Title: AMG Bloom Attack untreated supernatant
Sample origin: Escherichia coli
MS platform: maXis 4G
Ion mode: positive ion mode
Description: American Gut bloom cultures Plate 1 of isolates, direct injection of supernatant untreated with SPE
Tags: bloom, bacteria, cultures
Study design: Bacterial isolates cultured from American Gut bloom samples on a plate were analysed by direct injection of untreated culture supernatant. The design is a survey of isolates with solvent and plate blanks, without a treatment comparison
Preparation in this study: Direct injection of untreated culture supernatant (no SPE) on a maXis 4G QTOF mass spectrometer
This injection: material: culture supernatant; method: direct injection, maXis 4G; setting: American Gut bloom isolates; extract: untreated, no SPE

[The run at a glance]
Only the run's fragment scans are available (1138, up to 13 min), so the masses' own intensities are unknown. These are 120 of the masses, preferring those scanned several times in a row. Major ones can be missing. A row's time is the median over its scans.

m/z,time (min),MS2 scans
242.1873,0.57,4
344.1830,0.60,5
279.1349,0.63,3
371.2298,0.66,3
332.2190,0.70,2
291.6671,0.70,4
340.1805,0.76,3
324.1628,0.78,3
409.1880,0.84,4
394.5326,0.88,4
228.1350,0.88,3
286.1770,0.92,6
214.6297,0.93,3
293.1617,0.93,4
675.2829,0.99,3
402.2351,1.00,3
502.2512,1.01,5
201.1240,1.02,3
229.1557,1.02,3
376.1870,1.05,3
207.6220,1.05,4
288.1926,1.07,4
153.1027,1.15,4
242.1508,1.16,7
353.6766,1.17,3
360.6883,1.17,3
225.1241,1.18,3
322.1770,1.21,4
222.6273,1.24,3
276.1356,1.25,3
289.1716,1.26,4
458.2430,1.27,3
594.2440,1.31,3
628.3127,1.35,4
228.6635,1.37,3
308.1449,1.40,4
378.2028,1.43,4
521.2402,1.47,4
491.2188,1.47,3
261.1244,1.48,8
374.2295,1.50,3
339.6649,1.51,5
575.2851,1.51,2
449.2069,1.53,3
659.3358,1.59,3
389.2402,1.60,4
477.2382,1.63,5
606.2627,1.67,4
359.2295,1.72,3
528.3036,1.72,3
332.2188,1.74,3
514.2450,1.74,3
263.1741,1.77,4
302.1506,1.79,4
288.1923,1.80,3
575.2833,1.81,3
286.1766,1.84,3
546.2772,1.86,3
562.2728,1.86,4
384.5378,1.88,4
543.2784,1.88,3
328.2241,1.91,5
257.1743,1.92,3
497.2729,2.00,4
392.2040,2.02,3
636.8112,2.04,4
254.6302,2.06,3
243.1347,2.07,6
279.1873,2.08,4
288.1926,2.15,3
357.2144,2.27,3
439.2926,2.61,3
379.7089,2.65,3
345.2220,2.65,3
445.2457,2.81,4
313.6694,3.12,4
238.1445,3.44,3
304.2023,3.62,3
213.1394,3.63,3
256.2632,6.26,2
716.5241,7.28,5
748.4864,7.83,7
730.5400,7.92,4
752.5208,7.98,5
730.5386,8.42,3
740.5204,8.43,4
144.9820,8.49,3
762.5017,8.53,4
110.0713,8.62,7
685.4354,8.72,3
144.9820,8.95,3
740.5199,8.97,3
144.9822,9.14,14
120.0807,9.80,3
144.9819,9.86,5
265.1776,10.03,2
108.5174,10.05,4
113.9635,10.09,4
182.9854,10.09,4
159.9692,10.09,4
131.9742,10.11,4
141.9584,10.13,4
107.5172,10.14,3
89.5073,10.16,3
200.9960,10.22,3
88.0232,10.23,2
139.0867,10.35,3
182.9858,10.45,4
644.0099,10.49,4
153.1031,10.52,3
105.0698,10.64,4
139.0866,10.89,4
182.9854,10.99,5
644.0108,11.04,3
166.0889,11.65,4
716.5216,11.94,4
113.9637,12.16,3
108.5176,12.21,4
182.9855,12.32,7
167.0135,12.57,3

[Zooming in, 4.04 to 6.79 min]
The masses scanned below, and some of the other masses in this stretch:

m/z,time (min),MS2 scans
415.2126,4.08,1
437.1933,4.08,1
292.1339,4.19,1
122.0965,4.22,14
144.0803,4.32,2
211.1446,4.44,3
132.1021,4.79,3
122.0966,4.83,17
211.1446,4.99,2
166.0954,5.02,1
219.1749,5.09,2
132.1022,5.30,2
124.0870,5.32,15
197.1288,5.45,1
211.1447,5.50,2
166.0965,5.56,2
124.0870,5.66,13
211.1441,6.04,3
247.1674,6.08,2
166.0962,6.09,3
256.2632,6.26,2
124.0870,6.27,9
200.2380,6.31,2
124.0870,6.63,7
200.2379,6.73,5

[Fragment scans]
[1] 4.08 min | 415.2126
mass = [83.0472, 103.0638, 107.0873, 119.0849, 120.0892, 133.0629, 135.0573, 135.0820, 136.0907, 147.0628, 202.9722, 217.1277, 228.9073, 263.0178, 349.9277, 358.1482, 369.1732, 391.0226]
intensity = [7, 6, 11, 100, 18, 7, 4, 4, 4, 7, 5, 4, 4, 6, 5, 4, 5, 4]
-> C24H31O6+; most likely C24H30O6 as [M+H]+. No structure assigned. (p = 0.83).
Peak assignments:
  m/z 119.0849 C9H11+

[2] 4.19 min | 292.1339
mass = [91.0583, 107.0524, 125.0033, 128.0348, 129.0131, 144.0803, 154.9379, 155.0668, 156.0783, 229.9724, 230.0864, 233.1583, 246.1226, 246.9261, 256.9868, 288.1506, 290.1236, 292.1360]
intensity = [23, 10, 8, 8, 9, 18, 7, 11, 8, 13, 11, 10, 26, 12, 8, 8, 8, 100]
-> Low-mass fragments fit 144.0803 C10H10N+, 128.0348 C5H6NO3+.

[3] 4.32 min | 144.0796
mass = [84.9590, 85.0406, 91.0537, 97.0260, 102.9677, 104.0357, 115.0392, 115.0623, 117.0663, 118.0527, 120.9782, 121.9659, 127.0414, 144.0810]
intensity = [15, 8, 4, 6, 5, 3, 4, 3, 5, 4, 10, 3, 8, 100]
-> Low-mass fragments fit 115.0392 C5H7O3+, 91.0537 C7H7+, 85.0406 C3H5N2O+.

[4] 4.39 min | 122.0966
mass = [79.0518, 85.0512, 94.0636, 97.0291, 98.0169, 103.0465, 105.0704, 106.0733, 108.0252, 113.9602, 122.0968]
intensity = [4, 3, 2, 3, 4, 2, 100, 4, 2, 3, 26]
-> Ion formula C8H12N+; adduct and structure open. A better scan would help confirm this. (p = 0.98).
Peak assignments:
  m/z 122.0968 C8H12N+ (precursor)
  m/z 105.0704 C8H9+

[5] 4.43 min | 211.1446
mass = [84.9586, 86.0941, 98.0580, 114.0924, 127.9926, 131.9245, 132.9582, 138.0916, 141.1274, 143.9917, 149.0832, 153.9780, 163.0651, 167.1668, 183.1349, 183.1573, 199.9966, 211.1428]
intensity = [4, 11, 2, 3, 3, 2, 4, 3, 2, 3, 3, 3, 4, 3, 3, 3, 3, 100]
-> C11H19N2O2+; most likely C11H18N2O2 as [M+H]+. No structure assigned.

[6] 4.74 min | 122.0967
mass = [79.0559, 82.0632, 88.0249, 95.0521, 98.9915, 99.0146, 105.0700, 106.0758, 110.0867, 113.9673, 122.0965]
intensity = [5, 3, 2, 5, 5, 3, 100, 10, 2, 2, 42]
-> Ion formula C8H12N+; adduct and structure open. A better scan would help confirm this. (p = 0.98).
Peak assignments:
  m/z 122.0965 C8H12N+ (precursor)
  m/z 105.0700 C8H9+

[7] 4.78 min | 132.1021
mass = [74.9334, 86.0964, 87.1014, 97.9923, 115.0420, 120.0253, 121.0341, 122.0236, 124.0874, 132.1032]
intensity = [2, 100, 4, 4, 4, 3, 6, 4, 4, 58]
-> [M+H]+ of C6H13NO2; a weak lead is Leucine, CC(C)CC(N)C(=O)O or something close to it. A better scan would help confirm this. (p = 0.57).
Peak assignments:
  m/z 132.1032 C6H14NO2+ (precursor)
  m/z 86.0964 C5H12N+

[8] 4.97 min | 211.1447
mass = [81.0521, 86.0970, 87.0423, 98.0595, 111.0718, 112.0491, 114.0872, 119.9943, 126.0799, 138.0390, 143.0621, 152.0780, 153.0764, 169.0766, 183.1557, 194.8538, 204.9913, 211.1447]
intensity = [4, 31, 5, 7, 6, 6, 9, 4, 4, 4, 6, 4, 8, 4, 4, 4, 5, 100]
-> C11H19N2O2+; most likely C11H18N2O2 as [M+H]+. No structure assigned.

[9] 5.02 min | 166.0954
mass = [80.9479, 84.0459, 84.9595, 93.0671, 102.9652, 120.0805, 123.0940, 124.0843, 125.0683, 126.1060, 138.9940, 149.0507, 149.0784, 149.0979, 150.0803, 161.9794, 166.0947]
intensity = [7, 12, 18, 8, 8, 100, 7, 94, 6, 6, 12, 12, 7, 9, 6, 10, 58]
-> Neutral losses: C2H2O to 124.0843. Low-mass fragments fit 120.0805 C8H10N+.

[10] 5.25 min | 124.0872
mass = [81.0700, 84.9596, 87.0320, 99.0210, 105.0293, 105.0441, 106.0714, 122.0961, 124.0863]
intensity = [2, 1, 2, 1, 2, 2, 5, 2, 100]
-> C6H10N3+; most likely C6H9N3 as [M+H]+. No structure assigned.

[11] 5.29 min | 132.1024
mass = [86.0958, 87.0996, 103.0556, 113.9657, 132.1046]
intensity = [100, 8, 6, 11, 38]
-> [M+H]+ of C6H13NO2; a weak lead is Leucine, CC(C)CC(N)C(=O)O or something close to it. (p = 0.61).
Peak assignments:
  m/z 86.0958 C5H12N+

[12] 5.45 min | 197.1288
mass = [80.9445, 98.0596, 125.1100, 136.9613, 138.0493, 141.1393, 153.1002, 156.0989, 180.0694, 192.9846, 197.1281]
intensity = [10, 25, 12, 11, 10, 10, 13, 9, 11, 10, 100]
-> Ion formula probably C10H17N2O2+.

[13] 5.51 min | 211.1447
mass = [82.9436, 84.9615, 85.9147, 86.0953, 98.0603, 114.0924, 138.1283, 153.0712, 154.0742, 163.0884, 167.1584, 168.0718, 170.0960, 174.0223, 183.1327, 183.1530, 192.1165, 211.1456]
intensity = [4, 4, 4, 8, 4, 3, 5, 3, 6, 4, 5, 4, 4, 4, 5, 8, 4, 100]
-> Ion formula C11H19N2O2+; adduct and structure open.

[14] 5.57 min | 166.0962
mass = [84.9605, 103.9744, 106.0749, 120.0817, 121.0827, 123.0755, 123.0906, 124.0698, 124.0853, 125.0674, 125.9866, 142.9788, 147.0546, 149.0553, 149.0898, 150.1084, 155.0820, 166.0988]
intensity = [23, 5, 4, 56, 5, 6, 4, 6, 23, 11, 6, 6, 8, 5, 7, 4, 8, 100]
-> Neutral losses: C2H2O to 124.0853.

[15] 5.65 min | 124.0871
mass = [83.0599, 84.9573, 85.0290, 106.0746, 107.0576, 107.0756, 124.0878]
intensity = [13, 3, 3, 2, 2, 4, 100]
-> Ion formula C6H10N3+; adduct and structure open. A better scan would help confirm this.

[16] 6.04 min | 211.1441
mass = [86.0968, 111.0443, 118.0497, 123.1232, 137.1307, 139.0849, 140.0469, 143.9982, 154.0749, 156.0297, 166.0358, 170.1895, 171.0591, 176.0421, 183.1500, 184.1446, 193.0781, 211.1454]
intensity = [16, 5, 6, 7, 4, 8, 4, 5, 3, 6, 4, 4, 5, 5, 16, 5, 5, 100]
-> C11H19N2O2+; most likely C11H18N2O2 as [M+H]+. No structure assigned.

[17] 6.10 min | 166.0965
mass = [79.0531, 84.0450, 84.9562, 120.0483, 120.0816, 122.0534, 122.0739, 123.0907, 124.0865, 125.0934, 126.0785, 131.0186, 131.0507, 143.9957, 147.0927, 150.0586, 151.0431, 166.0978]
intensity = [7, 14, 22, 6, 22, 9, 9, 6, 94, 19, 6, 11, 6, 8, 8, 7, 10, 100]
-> Neutral losses: C2H2O to 124.0865. Low-mass fragments fit 124.0865 C6H10N3+, 120.0816 C8H10N+, 84.0450 C4H6NO+.

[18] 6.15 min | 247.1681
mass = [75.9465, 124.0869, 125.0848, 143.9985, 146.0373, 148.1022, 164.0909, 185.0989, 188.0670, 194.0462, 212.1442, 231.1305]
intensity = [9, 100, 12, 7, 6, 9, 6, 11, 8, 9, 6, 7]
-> Ion formula probably C12H19N6+. A better scan would help confirm this. (p = 0.82).
Peak assignments:
  m/z 124.0869 C6H10N3+

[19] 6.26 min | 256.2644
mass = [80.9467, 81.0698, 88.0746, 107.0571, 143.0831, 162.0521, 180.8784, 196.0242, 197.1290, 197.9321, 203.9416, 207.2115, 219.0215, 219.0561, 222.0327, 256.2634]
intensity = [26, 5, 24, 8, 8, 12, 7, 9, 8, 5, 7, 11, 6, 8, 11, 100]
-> Ion formula probably C16H34NO+. A better scan would help confirm this.

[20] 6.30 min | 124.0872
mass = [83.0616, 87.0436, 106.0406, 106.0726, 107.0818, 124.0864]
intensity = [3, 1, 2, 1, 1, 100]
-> Ion formula C6H10N3+; adduct and structure open.

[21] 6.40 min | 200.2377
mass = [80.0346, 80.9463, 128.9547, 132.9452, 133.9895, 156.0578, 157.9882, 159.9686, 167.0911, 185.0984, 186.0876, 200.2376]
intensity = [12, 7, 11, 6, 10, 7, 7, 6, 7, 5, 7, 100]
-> Ion formula probably C13H30N+.

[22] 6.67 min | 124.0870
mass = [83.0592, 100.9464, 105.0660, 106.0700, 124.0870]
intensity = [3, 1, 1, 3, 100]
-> Ion formula C6H10N3+; adduct and structure open. A better scan would help confirm this.

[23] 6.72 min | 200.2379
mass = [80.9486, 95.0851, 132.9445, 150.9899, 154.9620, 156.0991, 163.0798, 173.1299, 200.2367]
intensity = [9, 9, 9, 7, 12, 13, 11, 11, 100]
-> Ion formula probably C13H30N+.

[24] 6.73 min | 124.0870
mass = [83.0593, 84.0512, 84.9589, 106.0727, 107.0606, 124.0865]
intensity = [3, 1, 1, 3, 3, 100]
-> Ion formula C6H10N3+; adduct and structure open.

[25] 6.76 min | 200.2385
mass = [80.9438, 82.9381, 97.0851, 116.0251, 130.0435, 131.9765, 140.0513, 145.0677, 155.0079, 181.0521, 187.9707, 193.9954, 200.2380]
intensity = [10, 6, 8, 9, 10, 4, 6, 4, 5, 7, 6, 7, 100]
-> Ion formula probably C13H30N+. A better scan would help confirm this.

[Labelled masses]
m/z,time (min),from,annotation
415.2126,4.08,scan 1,probably C24H30O6 [M+H]+
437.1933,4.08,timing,probably [M+Na]+ of the molecule that gives 415.2126 (C24H30O6)
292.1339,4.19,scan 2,unknown
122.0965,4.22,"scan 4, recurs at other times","probably C8H12N+ (perhaps background, or a peak's tail)"
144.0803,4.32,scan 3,unknown
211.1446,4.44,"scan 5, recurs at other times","probably C11H18N2O2 [M+H]+ (perhaps background, or a peak's tail)"
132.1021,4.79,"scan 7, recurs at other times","tentatively Leucine or an isomer, C6H13NO2 [M+H]+ (perhaps background, or a peak's tail)"
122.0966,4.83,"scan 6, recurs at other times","probably C8H12N+ (perhaps background, or a peak's tail)"
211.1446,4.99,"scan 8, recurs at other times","probably C11H18N2O2 [M+H]+ (perhaps background, or a peak's tail)"
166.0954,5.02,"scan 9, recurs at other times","unknown (perhaps background, or a peak's tail)"
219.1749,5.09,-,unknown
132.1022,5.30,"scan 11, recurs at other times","tentatively Leucine or an isomer, C6H13NO2 [M+H]+ (perhaps background, or a peak's tail)"
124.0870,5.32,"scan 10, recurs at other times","probably C6H9N3 [M+H]+ (perhaps background, or a peak's tail)"
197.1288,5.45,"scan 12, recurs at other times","tentatively C10H17N2O2+ (perhaps background, or a peak's tail)"
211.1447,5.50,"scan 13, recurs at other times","probably C11H19N2O2+ (perhaps background, or a peak's tail)"
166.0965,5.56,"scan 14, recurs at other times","unknown (perhaps background, or a peak's tail)"
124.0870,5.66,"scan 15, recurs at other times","probably C6H10N3+ (perhaps background, or a peak's tail)"
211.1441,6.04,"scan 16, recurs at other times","probably C11H18N2O2 [M+H]+ (perhaps background, or a peak's tail)"
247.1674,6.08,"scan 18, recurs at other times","tentatively C12H19N6+ (perhaps background, or a peak's tail)"
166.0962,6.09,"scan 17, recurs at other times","unknown (perhaps background, or a peak's tail)"
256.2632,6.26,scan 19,tentatively C16H34NO+
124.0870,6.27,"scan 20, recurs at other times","probably C6H10N3+ (perhaps background, or a peak's tail)"
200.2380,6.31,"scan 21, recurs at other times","tentatively C13H30N+ (perhaps background, or a peak's tail)"
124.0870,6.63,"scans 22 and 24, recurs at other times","probably C6H10N3+ (perhaps background, or a peak's tail)"
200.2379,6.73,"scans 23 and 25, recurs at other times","tentatively C13H30N+ (perhaps background, or a peak's tail)"

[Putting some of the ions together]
- At 4.08 min, 2 masses probably come from one molecule, C24H30O6: 415.2126 [M+H]+ and 437.1933 [M+Na]+.